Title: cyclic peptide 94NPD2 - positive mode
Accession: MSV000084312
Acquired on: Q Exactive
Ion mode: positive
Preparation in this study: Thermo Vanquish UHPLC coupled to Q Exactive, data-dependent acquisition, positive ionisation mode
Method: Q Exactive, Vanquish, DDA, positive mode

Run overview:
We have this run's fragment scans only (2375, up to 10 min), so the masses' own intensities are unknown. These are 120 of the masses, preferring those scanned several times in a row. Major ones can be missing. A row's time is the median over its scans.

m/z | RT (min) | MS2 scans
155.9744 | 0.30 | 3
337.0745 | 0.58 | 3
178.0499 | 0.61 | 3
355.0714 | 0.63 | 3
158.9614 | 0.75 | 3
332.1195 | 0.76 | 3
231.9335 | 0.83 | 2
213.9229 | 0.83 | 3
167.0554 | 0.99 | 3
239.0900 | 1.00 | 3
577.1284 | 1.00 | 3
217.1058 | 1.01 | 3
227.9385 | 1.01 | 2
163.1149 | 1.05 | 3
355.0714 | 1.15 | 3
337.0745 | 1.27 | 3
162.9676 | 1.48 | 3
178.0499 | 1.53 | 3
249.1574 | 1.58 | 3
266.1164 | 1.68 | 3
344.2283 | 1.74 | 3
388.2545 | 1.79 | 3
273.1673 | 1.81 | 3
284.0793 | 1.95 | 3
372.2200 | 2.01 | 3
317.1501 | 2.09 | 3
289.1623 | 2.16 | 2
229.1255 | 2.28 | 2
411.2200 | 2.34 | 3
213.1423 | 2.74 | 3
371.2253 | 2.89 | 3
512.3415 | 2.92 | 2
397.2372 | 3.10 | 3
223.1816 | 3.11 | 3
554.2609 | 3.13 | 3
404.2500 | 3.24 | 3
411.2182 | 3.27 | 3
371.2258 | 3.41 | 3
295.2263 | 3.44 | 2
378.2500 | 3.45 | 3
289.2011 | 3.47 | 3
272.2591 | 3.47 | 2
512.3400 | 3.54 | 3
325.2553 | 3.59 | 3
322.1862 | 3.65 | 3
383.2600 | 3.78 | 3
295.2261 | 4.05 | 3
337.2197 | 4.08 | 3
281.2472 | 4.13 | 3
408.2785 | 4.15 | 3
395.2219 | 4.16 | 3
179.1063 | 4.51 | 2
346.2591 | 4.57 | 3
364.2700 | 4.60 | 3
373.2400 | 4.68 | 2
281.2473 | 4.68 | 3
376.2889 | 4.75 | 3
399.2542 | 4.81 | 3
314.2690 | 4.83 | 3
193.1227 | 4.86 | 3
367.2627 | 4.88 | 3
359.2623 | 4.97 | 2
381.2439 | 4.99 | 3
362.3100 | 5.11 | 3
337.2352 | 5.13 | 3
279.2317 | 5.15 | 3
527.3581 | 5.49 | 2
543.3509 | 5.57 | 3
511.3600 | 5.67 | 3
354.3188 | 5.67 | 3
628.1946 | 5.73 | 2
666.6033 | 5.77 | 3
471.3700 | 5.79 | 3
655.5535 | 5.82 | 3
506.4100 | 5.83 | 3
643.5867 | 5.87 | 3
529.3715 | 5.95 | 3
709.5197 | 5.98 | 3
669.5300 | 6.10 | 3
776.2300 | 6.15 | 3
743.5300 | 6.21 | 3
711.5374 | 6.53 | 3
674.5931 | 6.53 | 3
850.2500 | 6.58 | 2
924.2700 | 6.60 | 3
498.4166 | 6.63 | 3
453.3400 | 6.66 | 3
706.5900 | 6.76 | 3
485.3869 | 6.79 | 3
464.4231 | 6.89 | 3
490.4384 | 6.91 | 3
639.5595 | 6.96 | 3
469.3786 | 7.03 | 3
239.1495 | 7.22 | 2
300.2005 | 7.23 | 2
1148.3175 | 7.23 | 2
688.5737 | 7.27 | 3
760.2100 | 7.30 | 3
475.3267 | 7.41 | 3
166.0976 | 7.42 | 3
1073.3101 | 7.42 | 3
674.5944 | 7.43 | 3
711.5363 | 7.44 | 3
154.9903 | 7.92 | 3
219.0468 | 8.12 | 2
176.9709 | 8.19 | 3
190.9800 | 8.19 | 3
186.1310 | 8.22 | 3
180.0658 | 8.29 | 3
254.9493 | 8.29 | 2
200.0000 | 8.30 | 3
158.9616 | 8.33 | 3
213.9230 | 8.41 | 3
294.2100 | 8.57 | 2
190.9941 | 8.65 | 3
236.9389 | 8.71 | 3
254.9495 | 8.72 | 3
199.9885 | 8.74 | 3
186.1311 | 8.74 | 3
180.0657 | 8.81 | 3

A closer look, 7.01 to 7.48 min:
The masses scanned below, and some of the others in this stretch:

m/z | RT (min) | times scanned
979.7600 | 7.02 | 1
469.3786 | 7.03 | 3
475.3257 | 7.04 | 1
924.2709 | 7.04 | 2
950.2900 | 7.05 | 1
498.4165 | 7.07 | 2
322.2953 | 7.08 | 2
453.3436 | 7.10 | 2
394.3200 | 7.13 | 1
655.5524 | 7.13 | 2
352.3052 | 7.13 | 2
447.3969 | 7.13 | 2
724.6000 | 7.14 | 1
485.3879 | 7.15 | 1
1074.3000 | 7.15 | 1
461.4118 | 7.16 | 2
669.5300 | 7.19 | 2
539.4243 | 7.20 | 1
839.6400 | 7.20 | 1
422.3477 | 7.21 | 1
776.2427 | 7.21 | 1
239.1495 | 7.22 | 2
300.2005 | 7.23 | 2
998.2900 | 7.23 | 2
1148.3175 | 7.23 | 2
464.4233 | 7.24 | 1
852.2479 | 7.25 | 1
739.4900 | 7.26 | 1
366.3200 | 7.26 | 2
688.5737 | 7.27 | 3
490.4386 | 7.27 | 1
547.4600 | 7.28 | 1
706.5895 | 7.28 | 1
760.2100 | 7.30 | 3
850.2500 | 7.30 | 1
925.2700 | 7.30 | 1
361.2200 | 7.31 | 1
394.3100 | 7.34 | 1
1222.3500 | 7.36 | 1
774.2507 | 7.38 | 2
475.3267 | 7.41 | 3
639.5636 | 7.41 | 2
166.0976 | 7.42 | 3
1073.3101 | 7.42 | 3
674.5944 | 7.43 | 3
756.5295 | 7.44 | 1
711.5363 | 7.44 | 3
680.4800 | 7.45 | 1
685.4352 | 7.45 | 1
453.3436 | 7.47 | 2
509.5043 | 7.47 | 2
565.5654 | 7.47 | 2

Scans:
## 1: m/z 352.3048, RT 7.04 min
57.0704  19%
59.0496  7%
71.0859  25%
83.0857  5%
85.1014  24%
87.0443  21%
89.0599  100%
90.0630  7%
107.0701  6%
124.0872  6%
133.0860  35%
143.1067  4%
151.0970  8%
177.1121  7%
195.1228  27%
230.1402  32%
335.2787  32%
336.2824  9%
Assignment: Tentatively 2-[2-[2-(2-decoxyethoxy)ethoxy]ethoxy]ethanol, CCCCCCCCCCOCCOCCOCCOCCO or a related isomer (C18H38O5, [M+NH4]+). Class: Organooxygen compounds.
Annotated peaks:
335.2787 = C18H39O5+
195.1228 = C8H19O5+
151.0970 = C6H15O4+
107.0701 = C4H11O3+
87.0443 = C4H7O2+
85.1014 = C6H13+
83.0857 = C6H11+
71.0859 = C5H11+
59.0496 = C3H7O+
57.0704 = C4H9+
Possible structures for C18H38O5 [M+NH4]+ (probability):
2-[2-[2-(2-decoxyethoxy)ethoxy]ethoxy]ethanol, CCCCCCCCCCOCCOCCOCCOCCO, p=0.34
2-[2-[2-[2-(8-methylnonoxy)ethoxy]ethoxy]ethoxy]ethanol, CC(C)CCCCCCCOCCOCCOCCOCCO, p=0.08
other, p=0.58

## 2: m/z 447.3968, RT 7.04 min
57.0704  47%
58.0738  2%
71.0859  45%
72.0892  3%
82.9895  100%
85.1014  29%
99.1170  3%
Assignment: C26H56O3P+; most likely C26H55O3P as [M+H]+. No structure assigned.
Annotated peaks:
85.1014 = C6H13+
82.9895 = H4O3P+
71.0859 = C5H11+
57.0704 = C4H9+

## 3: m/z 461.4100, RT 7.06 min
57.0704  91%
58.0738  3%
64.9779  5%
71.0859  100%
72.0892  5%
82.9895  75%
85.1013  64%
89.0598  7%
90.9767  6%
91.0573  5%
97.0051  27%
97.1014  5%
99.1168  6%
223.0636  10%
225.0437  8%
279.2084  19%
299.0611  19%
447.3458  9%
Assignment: Ion formula probably C27H58O3P+.
Annotated peaks:
279.2084 = C14H32O3P+
99.1168 = C7H15+
97.1014 = C7H13+
97.0051 = CH6O3P+
85.1013 = C6H13+
82.9895 = H4O3P+
71.0859 = C5H11+
57.0704 = C4H9+

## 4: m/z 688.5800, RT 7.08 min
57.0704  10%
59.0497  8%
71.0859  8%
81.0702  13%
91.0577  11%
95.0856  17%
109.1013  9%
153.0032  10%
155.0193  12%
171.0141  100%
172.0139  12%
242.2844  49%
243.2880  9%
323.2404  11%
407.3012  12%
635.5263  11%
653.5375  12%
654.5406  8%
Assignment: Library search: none. No confident formula. Fragments with one fitting formula: 109.1013 C8H13+, 95.0856 C7H11+, 81.0702 C6H9+, 71.0859 C5H11+, 59.0497 C3H7O+, 57.0704 C4H9+.

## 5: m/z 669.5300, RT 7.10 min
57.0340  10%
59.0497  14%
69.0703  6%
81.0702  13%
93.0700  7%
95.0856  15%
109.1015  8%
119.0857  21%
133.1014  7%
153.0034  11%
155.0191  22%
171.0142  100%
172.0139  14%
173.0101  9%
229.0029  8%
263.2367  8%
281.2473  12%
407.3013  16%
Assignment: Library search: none. No confident formula. Fragments with one fitting formula: 133.1014 C10H13+, 119.0857 C9H11+, 109.1015 C8H13+, 95.0856 C7H11+, 93.0700 C7H9+, 81.0702 C6H9+, 69.0703 C5H9+, 59.0497 C3H7O+, 57.0340 C3H5O+.

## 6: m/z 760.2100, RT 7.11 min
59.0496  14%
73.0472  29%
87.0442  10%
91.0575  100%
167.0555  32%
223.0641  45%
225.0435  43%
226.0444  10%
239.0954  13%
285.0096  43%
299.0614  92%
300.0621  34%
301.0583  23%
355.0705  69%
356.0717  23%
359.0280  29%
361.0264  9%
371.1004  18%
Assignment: Reads as siloxane background ion.

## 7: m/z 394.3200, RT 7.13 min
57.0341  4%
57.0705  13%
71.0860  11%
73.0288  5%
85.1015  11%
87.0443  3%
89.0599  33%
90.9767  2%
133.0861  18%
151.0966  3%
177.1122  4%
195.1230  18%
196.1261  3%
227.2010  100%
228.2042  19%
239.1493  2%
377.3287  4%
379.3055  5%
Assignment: C20H44NO6+; most likely C20H40O6 as [M+NH4]+. No structure assigned. Much of the strong signal is not assigned to this ion.

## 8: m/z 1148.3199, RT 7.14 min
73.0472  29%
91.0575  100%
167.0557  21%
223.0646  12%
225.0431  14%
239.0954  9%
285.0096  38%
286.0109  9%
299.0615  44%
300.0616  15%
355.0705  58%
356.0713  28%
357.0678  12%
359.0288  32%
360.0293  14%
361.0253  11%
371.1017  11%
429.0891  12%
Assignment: Reads as siloxane background ion.

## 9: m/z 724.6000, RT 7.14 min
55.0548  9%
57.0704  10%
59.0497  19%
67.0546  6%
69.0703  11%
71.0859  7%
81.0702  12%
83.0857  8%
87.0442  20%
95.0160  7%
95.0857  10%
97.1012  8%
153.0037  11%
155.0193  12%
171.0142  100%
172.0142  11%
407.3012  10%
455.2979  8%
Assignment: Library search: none. No confident formula. Fragments with one fitting formula: 97.1012 C7H13+, 95.0857 C7H11+, 87.0442 C4H7O2+, 83.0857 C6H11+, 81.0702 C6H9+, 71.0859 C5H11+, 69.0703 C5H9+, 67.0546 C5H7+, 59.0497 C3H7O+, 57.0704 C4H9+, 55.0548 C4H7+.

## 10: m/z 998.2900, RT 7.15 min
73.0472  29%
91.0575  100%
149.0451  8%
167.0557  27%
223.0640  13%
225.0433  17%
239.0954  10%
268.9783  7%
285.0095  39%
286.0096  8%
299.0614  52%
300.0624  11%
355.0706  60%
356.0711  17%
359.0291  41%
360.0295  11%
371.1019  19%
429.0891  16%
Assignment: Reads as siloxane background ion.

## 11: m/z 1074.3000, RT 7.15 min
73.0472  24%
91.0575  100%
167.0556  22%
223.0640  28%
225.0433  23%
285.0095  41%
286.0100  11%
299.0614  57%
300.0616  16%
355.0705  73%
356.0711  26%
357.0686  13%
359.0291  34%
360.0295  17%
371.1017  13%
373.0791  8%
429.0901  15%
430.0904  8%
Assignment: Reads as siloxane background ion.

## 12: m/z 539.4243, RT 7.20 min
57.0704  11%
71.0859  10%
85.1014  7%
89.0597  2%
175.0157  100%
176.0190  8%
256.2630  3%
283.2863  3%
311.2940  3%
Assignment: C32H60O4P+; most likely C32H59O4P as [M+H]+. No structure assigned.
Annotated peaks:
175.0157 = C6H8O4P+
85.1014 = C6H13+
71.0859 = C5H11+
57.0704 = C4H9+
Possible structures for C32H59O4P [M+H]+ (probability):
phenyl ditridecyl phosphate, CCCCCCCCCCCCCOP(=O)(OCCCCCCCCCCCCC)Oc1ccccc1, p=0.27
CC(C)CCCCCCCCCCOP(=O)(OCCCCCCCCCCC(C)C)Oc1ccccc1 (in silico), p=0.04
other, p=0.69

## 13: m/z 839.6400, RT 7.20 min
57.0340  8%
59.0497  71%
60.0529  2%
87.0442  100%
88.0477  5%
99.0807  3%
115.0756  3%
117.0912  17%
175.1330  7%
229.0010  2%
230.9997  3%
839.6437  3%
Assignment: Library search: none. No confident formula. Fragments with one fitting formula: 87.0442 C4H7O2+, 59.0497 C3H7O+, 57.0340 C3H5O+.

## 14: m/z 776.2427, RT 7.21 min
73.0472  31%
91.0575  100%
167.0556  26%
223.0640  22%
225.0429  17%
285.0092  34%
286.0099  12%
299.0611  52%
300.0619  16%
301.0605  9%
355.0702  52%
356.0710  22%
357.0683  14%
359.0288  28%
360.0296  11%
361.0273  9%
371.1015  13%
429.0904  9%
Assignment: Reads as siloxane background ion.

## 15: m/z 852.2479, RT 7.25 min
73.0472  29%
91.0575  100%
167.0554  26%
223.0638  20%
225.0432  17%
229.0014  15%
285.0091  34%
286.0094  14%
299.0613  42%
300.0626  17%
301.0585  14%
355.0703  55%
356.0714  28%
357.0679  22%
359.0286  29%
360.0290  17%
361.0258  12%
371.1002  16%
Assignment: Reads as siloxane background ion.

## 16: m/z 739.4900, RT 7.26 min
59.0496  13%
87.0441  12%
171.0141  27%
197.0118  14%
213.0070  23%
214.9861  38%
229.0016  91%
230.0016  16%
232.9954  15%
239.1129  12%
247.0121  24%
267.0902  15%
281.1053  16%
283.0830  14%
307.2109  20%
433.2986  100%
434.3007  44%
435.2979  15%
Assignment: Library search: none. No confident formula. Fragments with one fitting formula: 87.0441 C4H7O2+, 59.0496 C3H7O+.

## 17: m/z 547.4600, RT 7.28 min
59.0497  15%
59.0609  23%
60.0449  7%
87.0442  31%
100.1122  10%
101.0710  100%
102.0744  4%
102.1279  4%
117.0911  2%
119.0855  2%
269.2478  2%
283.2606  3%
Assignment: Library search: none. No confident formula. Fragments with one fitting formula: 101.0710 C4H9N2O+, 100.1122 C6H14N+, 87.0442 C4H7O2+, 60.0449 C2H6NO+, 59.0609 C2H7N2+, 59.0497 C3H7O+.

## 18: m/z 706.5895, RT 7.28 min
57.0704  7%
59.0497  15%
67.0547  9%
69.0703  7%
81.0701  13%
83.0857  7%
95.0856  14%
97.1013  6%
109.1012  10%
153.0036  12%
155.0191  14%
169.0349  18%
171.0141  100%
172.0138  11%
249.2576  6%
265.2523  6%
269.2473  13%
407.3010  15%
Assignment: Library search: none. No confident formula. Fragments with one fitting formula: 109.1012 C8H13+, 97.1013 C7H13+, 95.0856 C7H11+, 83.0857 C6H11+, 81.0701 C6H9+, 69.0703 C5H9+, 67.0547 C5H7+, 59.0497 C3H7O+, 57.0704 C4H9+.

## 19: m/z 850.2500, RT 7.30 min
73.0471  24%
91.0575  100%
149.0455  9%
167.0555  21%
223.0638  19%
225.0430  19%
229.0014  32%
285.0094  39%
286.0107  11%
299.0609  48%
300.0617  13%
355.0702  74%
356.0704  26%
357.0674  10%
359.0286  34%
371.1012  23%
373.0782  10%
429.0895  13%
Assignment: Reads as siloxane background ion.

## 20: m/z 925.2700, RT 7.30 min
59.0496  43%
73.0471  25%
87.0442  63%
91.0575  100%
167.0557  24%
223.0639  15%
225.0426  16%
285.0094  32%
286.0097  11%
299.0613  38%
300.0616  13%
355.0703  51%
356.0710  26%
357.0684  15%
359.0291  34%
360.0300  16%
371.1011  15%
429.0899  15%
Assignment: Reads as siloxane background ion.

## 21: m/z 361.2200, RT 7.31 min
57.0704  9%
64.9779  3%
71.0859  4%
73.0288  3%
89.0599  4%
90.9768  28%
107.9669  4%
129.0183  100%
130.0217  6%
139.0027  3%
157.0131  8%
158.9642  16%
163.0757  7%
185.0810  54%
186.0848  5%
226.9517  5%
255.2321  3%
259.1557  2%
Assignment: [M+H]+ of C18H32O7; best candidate, uncertain: Tributyl citrate, CCCCOC(=O)CC(O)(CC(=O)OCCCC)C(=O)OCCCC. Class: Carboxylic acids and derivatives.
Annotated peaks:
185.0810 = C9H13O4+
163.0757 = C10H11O2+
157.0131 = C6H5O5+
129.0183 = C5H5O4+
57.0704 = C4H9+
Possible structures for C18H32O7 [M+H]+ (probability):
Tributyl citrate, CCCCOC(=O)CC(O)(CC(=O)OCCCC)C(=O)OCCCC, p=0.58
dibutyl 2-(1-butylperoxyethenyl)-2-hydroxybutanedioate, C=C(OOCCCC)C(O)(CC(=O)OCCCC)C(=O)OCCCC, p=0.12
tris(2-methylpropyl) 2-hydroxypropane-1,2,3-tricarboxylate, CC(C)COC(=O)CC(O)(CC(=O)OCC(C)C)C(=O)OCC(C)C, p=0.04
CCCCOC(=O)CC(O)(CC(=O)OCC(C)C)C(=O)OCC(C)C, p=0.04
other, p=0.22

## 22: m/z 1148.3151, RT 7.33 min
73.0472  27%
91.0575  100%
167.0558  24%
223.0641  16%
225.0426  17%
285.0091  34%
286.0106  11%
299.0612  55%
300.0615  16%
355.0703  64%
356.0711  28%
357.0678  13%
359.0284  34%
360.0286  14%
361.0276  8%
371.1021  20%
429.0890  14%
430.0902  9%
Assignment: Reads as siloxane background ion.

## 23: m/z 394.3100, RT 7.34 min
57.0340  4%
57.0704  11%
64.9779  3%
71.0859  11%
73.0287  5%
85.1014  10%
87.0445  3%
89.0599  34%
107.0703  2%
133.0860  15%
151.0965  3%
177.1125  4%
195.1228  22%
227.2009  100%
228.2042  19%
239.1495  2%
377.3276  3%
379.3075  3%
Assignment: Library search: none. Tentative formulas, best first: C20H45NO4P+ 0.15. Fragments with one fitting formula: 89.0599 C4H9O2+, 85.1014 C6H13+, 71.0859 C5H11+, 57.0704 C4H9+. Commonly read as 89.0599 (polyethylene glycol unit), though other structures fit.

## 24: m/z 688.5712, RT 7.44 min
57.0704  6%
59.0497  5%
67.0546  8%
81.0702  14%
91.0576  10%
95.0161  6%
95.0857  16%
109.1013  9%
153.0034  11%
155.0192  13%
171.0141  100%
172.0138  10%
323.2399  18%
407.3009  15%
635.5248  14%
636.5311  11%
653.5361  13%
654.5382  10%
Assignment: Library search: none. No confident formula. Losses from the precursor: H2O + NH3 to 653.5361. Fragments with one fitting formula: 109.1013 C8H13+, 95.0857 C7H11+, 81.0702 C6H9+, 67.0546 C5H7+, 59.0497 C3H7O+, 57.0704 C4H9+.

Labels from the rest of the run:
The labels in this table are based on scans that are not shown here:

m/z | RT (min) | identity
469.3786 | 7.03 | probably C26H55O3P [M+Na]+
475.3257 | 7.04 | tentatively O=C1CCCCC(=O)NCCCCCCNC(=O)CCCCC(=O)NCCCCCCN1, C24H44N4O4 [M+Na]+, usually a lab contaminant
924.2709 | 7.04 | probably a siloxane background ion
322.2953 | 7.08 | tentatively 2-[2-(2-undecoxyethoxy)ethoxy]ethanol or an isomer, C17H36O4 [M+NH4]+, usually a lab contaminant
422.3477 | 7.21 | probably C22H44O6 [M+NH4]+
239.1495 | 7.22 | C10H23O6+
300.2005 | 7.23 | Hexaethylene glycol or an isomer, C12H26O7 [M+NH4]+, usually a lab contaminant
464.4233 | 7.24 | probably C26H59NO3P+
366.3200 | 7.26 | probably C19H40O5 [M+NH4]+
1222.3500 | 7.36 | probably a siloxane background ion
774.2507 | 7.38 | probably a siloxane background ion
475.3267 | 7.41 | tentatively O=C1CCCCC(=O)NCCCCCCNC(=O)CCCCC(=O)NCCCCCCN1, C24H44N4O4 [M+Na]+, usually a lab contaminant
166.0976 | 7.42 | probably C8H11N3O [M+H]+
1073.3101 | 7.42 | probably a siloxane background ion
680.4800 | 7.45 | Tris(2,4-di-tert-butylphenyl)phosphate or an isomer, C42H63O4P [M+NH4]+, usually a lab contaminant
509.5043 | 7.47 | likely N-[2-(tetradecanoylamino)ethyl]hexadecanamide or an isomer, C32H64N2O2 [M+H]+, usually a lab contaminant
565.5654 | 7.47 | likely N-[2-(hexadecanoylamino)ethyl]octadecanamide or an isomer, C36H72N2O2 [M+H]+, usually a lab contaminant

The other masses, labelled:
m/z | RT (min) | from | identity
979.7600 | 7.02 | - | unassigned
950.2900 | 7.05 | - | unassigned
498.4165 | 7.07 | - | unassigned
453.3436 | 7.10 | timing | probably [M+H]+ of the molecule that gives 475.3257 (tentatively O=C1CCCCC(=O)NCCCCCCNC(=O)CCCCC(=O)NCCCCCCN1), usually a lab contaminant
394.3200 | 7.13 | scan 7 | probably C20H40O6 [M+NH4]+ (the spectrum may be mixed)
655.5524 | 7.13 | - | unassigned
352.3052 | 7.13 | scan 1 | tentatively 2-[2-[2-(2-decoxyethoxy)ethoxy]ethoxy]ethanol or an isomer, C18H38O5 [M+NH4]+, usually a lab contaminant
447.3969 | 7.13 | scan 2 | probably C26H55O3P [M+H]+
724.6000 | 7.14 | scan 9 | unassigned
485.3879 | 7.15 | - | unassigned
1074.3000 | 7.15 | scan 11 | probably a siloxane background ion
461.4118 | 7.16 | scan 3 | tentatively C27H58O3P+
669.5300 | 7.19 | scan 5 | unassigned
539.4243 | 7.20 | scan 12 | probably C32H59O4P [M+H]+
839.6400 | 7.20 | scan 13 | unassigned
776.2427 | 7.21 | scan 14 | probably a siloxane background ion
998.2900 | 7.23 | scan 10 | probably a siloxane background ion
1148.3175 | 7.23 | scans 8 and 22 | probably a siloxane background ion
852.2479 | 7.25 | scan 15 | probably a siloxane background ion
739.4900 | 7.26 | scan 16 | unassigned
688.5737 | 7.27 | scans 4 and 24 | unassigned
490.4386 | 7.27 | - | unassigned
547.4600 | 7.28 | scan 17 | unassigned
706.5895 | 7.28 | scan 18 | unassigned
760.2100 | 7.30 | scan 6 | probably a siloxane background ion
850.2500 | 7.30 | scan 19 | probably a siloxane background ion
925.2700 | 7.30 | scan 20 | probably a siloxane background ion
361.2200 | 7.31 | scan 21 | tentatively Tributyl citrate, C18H32O7 [M+H]+, usually a lab contaminant
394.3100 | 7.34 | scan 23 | unassigned
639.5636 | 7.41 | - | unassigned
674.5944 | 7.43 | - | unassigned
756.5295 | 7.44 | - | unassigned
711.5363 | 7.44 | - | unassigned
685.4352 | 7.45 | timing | probably [M+Na]+ of the molecule that gives 680.4800 (Tris(2,4-di-tert-butylphenyl)phosphate or an isomer), usually a lab contaminant
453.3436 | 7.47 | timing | probably [M+H]+ of the molecule that gives 475.3267 (tentatively O=C1CCCCC(=O)NCCCCCCNC(=O)CCCCC(=O)NCCCCCCN1), usually a lab contaminant

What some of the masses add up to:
- At 7.04 min, 2 masses probably come from one molecule, tentatively O=C1CCCCC(=O)NCCCCCCNC(=O)CCCCC(=O)NCCCCCCN1 (C24H44N4O4), usually a lab contaminant: 475.3257 [M+Na]+ and 453.3436 [M+H]+.
- At 7.41 min, 2 masses probably come from one molecule, tentatively O=C1CCCCC(=O)NCCCCCCNC(=O)CCCCC(=O)NCCCCCCN1 (C24H44N4O4), usually a lab contaminant: 475.3267 [M+Na]+ and 453.3436 [M+H]+.
- At 7.45 min, 2 masses probably come from one molecule, Tris(2,4-di-tert-butylphenyl)phosphate or an isomer (C42H63O4P), usually a lab contaminant: 680.4800 [M+NH4]+ and 685.4352 [M+Na]+.